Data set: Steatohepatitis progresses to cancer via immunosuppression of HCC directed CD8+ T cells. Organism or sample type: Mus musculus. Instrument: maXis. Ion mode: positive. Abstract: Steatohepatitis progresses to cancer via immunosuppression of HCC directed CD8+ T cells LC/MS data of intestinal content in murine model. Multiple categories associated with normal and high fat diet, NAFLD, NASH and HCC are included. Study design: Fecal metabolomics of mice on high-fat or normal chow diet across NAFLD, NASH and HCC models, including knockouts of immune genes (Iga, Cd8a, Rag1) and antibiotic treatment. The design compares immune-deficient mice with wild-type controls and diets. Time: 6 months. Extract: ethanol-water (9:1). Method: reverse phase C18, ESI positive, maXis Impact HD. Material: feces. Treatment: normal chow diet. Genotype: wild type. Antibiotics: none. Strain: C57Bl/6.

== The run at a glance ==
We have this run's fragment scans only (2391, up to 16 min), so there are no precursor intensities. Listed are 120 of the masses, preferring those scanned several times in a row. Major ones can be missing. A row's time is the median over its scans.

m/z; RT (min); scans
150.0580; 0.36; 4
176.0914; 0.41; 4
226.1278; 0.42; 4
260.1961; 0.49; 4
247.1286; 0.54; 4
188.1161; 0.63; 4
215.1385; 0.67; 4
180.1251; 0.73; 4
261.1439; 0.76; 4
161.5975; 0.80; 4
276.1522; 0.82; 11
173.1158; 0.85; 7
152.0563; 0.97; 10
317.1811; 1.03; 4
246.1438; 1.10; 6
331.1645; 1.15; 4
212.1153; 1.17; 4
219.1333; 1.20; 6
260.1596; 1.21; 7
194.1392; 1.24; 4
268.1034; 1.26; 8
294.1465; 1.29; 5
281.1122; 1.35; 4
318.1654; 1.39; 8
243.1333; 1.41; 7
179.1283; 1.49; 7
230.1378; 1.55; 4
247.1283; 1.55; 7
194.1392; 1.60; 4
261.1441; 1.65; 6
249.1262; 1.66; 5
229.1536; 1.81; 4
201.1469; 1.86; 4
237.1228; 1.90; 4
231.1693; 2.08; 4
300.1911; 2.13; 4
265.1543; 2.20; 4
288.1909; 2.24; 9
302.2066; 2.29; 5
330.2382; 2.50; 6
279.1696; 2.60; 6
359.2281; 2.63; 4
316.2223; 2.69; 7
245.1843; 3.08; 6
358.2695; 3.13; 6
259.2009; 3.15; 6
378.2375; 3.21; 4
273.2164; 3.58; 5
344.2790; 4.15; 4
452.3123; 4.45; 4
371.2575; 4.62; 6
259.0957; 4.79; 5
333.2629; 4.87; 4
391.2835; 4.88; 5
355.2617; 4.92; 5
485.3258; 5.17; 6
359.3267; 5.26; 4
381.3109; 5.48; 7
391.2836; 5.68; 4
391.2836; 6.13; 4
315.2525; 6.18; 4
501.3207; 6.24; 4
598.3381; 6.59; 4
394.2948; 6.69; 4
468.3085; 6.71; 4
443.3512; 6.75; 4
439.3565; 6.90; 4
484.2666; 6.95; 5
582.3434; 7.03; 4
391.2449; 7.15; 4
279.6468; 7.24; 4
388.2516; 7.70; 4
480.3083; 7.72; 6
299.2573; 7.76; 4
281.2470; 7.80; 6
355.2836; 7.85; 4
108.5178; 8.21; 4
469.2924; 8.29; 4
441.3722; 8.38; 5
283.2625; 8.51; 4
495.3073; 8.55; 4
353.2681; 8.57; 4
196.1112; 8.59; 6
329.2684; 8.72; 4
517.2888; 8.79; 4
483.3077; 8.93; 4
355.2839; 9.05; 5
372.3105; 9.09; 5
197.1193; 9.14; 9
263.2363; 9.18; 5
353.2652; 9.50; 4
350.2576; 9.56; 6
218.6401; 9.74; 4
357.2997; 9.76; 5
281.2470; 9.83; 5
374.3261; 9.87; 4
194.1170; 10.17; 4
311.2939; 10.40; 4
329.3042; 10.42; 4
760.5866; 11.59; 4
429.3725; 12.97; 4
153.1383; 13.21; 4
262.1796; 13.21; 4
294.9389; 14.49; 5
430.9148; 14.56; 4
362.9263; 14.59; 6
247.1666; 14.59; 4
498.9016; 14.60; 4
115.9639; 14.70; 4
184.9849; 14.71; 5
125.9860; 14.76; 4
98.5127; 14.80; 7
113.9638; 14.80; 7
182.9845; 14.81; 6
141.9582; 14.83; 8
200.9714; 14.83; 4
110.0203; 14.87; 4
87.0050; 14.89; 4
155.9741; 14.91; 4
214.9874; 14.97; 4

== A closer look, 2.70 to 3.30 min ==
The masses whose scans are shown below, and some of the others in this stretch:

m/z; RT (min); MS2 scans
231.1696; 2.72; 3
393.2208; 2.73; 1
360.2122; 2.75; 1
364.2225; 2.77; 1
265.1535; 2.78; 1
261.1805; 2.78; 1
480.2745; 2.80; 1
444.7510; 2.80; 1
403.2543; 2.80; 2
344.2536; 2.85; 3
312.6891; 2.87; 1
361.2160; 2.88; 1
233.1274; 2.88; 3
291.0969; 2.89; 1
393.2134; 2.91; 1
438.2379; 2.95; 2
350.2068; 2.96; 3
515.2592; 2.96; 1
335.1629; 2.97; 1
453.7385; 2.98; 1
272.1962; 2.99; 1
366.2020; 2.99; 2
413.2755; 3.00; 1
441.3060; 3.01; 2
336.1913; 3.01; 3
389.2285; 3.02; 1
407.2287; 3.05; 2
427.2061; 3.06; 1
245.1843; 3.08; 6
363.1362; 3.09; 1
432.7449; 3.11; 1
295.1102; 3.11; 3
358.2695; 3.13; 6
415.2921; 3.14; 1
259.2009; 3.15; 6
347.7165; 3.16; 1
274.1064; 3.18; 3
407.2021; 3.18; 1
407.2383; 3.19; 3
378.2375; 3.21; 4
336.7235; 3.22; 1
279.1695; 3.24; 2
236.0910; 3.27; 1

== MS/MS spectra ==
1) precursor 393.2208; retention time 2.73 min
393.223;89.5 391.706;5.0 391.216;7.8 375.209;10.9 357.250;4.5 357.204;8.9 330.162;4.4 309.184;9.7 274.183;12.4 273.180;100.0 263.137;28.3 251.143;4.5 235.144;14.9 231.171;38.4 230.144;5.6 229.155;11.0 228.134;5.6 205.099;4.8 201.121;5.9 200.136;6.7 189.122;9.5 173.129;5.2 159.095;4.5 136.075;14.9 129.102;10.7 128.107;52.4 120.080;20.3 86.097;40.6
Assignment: Losses from the precursor: H2O to 375.209. Low-mass fragments fit 120.080 C8H10N+, 86.097 C5H12N+. No formula scored well. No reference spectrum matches.

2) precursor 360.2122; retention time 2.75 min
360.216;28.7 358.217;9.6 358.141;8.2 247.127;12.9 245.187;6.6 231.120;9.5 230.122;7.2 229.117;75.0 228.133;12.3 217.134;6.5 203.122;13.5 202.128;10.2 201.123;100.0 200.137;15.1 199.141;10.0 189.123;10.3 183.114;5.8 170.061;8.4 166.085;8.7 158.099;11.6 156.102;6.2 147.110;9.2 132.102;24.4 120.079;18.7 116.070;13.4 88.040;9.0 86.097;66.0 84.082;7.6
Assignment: Likely formula C16H29N3O6 ([M+H]+, ion C16H30N3O6+).
Possible structures for C16H29N3O6 [M+H]+ (probability): Leu-Asp-Leu, CC(C)CC(N)C(=O)NC(CC(=O)O)C(=O)NC(CC(C)C)C(=O)O: 0.10; Ile-Asp-Ile, CCC(C)C(N)C(=O)NC(CC(=O)O)C(=O)NC(C(=O)O)C(C)CC: 0.07; Asp-Ile-Leu, CCC(C)C(NC(=O)C(N)CC(=O)O)C(=O)NC(CC(C)C)C(=O)O: 0.06; Ile-Asp-Leu, CCC(C)C(N)C(=O)NC(CC(=O)O)C(=O)NC(CC(C)C)C(=O)O: 0.06; Asp-Ile-Ile, CCC(C)C(NC(=O)C(NC(=O)C(N)CC(=O)O)C(C)CC)C(=O)O: 0.05; other: 0.66
Peak assignments: 86.097 C5H12N+; 116.070 C5H10NO2+; 132.102 C6H14NO2+; 156.102 C8H14NO2+; 189.123 C8H17N2O3+; 201.123 C9H17N2O3+; 217.134 C13H17N2O+; 228.133 C10H18N3O3+; 229.117 C10H17N2O4+; 245.187 C12H25N2O3+; 247.127 C10H19N2O5+; 360.216 C16H30N3O6+ precursor

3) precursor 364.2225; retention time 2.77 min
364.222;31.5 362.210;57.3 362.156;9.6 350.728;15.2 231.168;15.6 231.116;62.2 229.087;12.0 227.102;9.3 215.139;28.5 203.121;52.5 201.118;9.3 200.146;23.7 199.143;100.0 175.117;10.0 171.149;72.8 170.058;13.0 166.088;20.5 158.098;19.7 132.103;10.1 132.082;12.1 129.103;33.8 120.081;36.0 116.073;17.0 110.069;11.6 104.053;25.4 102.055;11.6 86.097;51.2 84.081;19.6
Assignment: [M+H]+ of C19H29N3O4; a weak lead is Val-Val-Phe, CC(C)C(N)C(=O)NC(C(=O)NC(Cc1ccccc1)C(=O)O)C(C)C or something close to it. Class: Polypeptides.
Possible structures for C19H29N3O4 [M+H]+ (probability): Val-Val-Phe, CC(C)C(N)C(=O)NC(C(=O)NC(Cc1ccccc1)C(=O)O)C(C)C: 0.28; other: 0.72
Peak assignments: 84.081 C5H10N+; 86.097 C5H12N+; 102.055 C4H8NO2+; 120.081 C8H10N+; 129.103 C6H13N2O+; 170.058 C8H10O4+•; 171.149 C9H19N2O+; 199.143 C10H19N2O2+; 215.139 C10H19N2O3+; 227.102 C10H15N2O4+; 231.116 C18H15+; 364.222 C19H30N3O4+ precursor

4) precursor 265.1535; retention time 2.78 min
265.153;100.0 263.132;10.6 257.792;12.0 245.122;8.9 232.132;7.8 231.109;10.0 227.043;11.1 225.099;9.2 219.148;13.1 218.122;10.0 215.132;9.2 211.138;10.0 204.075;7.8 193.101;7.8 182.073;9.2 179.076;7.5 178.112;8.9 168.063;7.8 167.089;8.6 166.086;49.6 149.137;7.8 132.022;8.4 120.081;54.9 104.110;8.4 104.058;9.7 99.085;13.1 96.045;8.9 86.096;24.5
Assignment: Likely formula C14H20N2O3 ([M+H]+, ion C14H21N2O3+).

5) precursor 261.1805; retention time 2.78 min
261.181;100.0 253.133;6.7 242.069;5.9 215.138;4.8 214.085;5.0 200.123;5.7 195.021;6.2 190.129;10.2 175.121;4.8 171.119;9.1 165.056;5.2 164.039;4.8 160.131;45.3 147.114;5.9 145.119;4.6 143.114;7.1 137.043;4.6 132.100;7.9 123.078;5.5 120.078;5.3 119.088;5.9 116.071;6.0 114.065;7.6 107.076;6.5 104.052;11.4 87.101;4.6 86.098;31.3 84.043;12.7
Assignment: Best ion formula, uncertain: C12H25N2O4+. This scan alone may not settle the call.

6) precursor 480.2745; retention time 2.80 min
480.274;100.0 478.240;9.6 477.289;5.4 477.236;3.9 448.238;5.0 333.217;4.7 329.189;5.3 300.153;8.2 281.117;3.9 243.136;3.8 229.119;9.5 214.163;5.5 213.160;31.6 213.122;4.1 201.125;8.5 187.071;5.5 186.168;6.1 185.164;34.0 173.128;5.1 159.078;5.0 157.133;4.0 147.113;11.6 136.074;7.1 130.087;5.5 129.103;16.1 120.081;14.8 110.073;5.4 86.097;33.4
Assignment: Low-mass fragments fit 129.103 C6H13N2O+, 120.081 C8H10N+, 86.097 C5H12N+. No formula scored well. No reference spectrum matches.

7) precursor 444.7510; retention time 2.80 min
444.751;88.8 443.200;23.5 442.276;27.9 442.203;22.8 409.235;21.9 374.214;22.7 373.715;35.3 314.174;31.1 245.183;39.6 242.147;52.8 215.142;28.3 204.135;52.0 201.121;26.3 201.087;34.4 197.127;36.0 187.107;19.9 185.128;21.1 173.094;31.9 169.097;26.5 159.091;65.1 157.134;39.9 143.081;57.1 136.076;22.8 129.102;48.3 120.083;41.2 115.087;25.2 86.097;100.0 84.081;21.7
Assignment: Low-mass fragments fit 157.134 C8H17N2O+, 143.081 C6H11N2O2+, 136.076 C8H10NO+, 115.087 C5H11N2O+, 86.097 C5H12N+, 84.081 C5H10N+. No formula scored well. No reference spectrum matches.

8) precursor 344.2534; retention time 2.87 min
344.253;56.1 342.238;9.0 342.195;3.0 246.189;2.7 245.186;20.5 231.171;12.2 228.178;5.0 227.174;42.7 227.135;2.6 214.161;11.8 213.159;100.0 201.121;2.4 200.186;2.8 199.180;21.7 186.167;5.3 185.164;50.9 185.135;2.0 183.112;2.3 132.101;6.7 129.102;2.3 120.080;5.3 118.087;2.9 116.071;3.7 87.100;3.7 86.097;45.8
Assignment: [M+H]+ of C17H33N3O4; a weak lead is Ile-Val-Leu, CCC(C)C(N)C(=O)NC(C(=O)NC(CC(C)C)C(=O)O)C(C)C or something close to it. Class: Polypeptides.
Peak assignments: 86.097 C5H12N+; 120.080 C8H10N+; 132.101 C6H14NO2+; 185.164 C10H21N2O+; 199.180 C11H23N2O+; 213.159 C11H21N2O2+; 227.174 C12H23N2O2+; 231.171 C11H23N2O3+; 245.186 C12H25N2O3+ loss of C5H9NO; 344.253 C17H34N3O4+ precursor

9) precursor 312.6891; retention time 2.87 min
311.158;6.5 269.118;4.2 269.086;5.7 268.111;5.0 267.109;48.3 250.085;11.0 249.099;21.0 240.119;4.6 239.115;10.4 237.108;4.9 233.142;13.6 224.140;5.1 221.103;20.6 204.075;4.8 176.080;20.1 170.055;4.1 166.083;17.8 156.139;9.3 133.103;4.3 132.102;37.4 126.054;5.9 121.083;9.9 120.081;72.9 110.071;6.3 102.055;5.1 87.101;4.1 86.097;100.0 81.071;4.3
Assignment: Low-mass fragments fit 102.055 C4H8NO2+, 86.097 C5H12N+. No formula scored well. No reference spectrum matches.

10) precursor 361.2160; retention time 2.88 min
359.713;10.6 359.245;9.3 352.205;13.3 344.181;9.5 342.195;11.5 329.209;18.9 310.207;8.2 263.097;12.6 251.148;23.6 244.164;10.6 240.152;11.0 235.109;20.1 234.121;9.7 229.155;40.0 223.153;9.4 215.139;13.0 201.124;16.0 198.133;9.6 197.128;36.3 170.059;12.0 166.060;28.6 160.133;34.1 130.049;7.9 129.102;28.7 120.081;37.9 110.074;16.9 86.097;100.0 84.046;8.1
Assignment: Low-mass fragments fit 160.133 C8H18NO2+, 130.049 C5H8NO3+, 120.081 C8H10N+, 86.097 C5H12N+. No formula scored well. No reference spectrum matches.

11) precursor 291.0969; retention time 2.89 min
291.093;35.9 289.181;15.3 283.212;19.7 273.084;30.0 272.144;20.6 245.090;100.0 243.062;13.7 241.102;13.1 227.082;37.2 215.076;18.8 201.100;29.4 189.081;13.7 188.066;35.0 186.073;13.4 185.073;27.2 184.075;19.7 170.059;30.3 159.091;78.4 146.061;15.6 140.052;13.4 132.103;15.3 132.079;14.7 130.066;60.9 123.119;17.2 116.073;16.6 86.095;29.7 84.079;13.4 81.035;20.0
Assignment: Best ion formula, uncertain: C14H15N2O5+. This scan alone may not settle the call.

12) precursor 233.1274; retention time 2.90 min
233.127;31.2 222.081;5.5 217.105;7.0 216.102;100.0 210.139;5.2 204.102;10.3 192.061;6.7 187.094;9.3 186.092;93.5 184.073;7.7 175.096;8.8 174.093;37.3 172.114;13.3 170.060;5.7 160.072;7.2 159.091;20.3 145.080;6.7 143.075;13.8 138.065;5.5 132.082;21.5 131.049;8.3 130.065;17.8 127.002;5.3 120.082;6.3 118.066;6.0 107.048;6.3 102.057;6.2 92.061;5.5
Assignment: [M+H]+ of C13H16N2O2; a weak lead is Tryptophan ethyl ester, CCOC(=O)C(N)Cc1c[nH]c2ccccc12 or something close to it.
Possible structures for C13H16N2O2 [M+H]+ (probability): Tryptophan ethyl ester, CCOC(=O)C(N)Cc1c[nH]c2ccccc12: 0.32; ethyl 2-amino-3-(1H-indol-4-yl)propanoate, CCOC(=O)C(N)Cc1cccc2[nH]ccc12: 0.16; other: 0.52
Peak assignments: 107.048 C7H7O+; 130.065 C9H8N+; 131.049 C9H7O+; 132.082 C9H10N+; 159.091 C10H11N2+ loss of C3H6O2; 170.060 C11H8NO+; 186.092 C12H12NO+ loss of CH5NO; 204.102 C12H14NO2+ loss of CH3N; 216.102 C13H14NO2+ loss of NH3; 233.127 C13H17N2O2+ precursor

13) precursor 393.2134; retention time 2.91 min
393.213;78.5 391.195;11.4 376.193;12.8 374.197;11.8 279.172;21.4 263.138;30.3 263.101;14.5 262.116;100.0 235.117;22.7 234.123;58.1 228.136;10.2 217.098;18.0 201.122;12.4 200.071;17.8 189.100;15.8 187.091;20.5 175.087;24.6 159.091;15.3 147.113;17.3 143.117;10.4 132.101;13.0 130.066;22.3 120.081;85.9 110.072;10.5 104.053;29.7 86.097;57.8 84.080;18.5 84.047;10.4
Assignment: Best ion formula, uncertain: C19H29N4O5+.
Possible structures for C19H28N4O5 [M+H]+ (probability): Asn-Phe-Leu, CC(C)CC(NC(=O)C(Cc1ccccc1)NC(=O)C(N)CC(N)=O)C(=O)O: 0.14; Phe-Asn-Leu, CC(C)CC(NC(=O)C(CC(N)=O)NC(=O)C(N)Cc1ccccc1)C(=O)O: 0.08; CC(C)CC(NC(=O)C(Cc1ccccc1)NC(=O)CNC(=O)CN)C(=O)O: 0.07; Phe-Asn-Ile, CCC(C)C(NC(=O)C(CC(N)=O)NC(=O)C(N)Cc1ccccc1)C(=O)O: 0.04; Asn-Phe-Ile, CCC(C)C(NC(=O)C(Cc1ccccc1)NC(=O)C(N)CC(N)=O)C(=O)O: 0.04; other: 0.63
Peak assignments: 84.080 C5H10N+; 86.097 C5H12N+; 120.081 C8H10N+; 132.101 C6H14NO2+; 143.117 C7H15N2O+; 147.113 C6H15N2O2+; 159.091 C10H11N2+; 175.087 C10H11N2O+; 200.071 C12H10NO2+; 217.098 C12H13N2O2+; 234.123 C12H16N3O2+; 263.101 C13H15N2O4+; 263.138 C14H19N2O3+; 279.172 C18H21N3+•; 393.213 C19H29N4O5+ precursor

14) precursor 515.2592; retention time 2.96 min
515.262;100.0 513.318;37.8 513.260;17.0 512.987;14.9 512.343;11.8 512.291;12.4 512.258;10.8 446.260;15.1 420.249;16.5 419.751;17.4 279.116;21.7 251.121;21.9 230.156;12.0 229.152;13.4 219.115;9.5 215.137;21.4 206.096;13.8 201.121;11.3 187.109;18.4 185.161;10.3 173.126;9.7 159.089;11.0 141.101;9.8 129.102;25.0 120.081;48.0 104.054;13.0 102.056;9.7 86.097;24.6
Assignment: Low-mass fragments fit 120.081 C8H10N+, 86.097 C5H12N+. No formula scored well. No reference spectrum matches.

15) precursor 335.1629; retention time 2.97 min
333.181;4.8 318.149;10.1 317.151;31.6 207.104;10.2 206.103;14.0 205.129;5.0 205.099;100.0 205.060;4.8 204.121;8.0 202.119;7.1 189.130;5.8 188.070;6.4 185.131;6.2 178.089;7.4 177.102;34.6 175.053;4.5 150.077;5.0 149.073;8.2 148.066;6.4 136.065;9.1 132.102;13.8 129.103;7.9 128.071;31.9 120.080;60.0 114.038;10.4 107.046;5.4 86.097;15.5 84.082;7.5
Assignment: Best ion formula, uncertain: C14H27N2O5S+.
Peak assignments: 86.097 C5H12N+; 107.046 C2H7N2O3+; 114.038 C5H8NS+; 120.080 C8H10N+; 128.071 C6H10NO2+; 129.103 C6H13N2O+; 132.102 C6H14NO2+; 150.077 C5H12NO4+; 175.053 C6H11N2O2S+; 177.102 C10H13N2O+; 178.089 C7H16NO2S+; 188.070 C11H10NO2+; 189.130 C10H21OS+; 317.151 C14H25N2O4S+ loss of H2O

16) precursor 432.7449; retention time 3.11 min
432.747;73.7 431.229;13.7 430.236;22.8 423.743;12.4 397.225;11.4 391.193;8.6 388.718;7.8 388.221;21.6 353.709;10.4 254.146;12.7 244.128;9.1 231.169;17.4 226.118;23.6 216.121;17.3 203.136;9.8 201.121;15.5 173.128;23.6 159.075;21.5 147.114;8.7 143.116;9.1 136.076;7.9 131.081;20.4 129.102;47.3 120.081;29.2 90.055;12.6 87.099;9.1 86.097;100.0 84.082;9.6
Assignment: Low-mass fragments fit 136.076 C8H10NO+, 131.081 C5H11N2O2+, 120.081 C8H10N+, 90.055 C3H8NO2+, 86.097 C5H12N+, 84.082 C5H10N+. No formula scored well. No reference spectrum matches.

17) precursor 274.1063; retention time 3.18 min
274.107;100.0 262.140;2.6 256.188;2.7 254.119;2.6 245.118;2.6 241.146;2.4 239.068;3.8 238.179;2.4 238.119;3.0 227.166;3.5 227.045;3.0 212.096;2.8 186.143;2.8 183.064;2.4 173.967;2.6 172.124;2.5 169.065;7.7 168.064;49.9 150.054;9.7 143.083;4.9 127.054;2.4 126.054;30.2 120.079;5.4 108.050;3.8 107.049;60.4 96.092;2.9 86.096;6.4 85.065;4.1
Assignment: [M+H]+ of C15H15NO4; probably COc1ccc(CNc2cc(C(=O)O)ccc2O)cc1 or a near isomer. Class: Benzene and substituted derivatives.
Possible structures for C15H15NO4 [M+H]+ (probability): COc1ccc(CNc2cc(C(=O)O)ccc2O)cc1: 0.43; other: 0.57
Peak assignments: 85.065 C5H9O+; 107.049 C7H7O+; 126.054 C6H8NO2+; 150.054 C8H8NO2+; 168.064 C8H10NO3+; 274.107 C15H16NO4+ precursor

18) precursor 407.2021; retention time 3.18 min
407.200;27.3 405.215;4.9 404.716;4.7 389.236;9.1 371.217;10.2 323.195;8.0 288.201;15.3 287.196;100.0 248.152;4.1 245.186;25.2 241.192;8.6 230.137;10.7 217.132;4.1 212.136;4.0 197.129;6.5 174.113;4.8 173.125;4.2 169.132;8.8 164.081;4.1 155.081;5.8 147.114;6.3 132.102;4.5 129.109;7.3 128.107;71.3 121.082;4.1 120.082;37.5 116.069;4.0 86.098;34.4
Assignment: Low-mass fragments fit 128.107 C7H14NO+, 120.082 C8H10N+. Formula candidates: C17H31N2O9+, score 0.14. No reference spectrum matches.

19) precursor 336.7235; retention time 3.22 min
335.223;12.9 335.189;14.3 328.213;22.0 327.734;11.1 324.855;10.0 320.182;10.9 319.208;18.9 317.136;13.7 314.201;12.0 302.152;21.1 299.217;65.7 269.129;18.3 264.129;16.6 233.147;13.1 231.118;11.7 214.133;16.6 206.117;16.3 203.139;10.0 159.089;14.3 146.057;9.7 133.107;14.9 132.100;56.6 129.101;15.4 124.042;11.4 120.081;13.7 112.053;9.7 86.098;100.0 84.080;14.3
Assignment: Low-mass fragments fit 120.081 C8H10N+, 84.080 C5H10N+. No formula scored well. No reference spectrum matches.

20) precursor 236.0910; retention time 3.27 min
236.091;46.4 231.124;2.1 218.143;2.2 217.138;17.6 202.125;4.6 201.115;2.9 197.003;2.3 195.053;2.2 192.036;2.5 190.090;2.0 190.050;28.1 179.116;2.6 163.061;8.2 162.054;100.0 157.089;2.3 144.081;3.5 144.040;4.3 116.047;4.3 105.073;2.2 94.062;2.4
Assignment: Best ion formula, uncertain: C12H14NO4+. The call may need more than this one scan.
Peak assignments: 162.054 C9H8NO2+ loss of C3H6O2; 190.050 C10H8NO3+ loss of C2H6O; 236.091 C12H14NO4+ precursor

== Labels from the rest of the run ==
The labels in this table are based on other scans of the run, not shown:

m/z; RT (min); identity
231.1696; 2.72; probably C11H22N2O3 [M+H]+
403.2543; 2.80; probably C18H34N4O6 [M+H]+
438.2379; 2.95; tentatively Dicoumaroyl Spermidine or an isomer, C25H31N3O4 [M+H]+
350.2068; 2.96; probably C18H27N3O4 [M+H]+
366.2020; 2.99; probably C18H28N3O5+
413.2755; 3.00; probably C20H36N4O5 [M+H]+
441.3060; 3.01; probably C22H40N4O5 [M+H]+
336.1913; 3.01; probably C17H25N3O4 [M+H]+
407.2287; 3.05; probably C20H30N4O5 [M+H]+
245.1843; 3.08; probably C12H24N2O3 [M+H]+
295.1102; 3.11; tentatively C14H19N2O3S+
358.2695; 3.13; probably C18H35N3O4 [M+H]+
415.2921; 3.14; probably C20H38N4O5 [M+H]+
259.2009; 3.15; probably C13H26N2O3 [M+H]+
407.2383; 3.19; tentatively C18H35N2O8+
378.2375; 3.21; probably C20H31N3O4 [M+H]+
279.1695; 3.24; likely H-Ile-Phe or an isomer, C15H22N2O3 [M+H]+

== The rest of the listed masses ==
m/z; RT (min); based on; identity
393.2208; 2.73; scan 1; unknown
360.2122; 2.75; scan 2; probably C16H29N3O6 [M+H]+
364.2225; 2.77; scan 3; tentatively Val-Val-Phe or an isomer, C19H29N3O4 [M+H]+
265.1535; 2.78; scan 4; probably C14H20N2O3 [M+H]+
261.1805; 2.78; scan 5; tentatively C12H25N2O4+
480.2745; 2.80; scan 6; unknown
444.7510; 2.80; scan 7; unknown
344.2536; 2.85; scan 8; tentatively Ile-Val-Leu or an isomer, C17H33N3O4 [M+H]+
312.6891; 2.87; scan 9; unknown
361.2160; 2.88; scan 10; unknown
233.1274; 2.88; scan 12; tentatively Tryptophan ethyl ester or an isomer, C13H16N2O2 [M+H]+
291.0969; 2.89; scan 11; tentatively C14H15N2O5+
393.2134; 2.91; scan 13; tentatively C19H29N4O5+
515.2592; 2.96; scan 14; unknown
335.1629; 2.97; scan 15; tentatively C14H27N2O5S+
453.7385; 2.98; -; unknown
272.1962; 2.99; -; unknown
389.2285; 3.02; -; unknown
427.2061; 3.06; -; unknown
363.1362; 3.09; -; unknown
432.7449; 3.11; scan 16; unknown
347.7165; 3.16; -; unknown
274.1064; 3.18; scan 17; likely COc1ccc(CNc2cc(C(=O)O)ccc2O)cc1 or an isomer, C15H15NO4 [M+H]+
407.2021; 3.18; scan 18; unknown
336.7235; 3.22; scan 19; unknown
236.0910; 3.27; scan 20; tentatively C12H14NO4+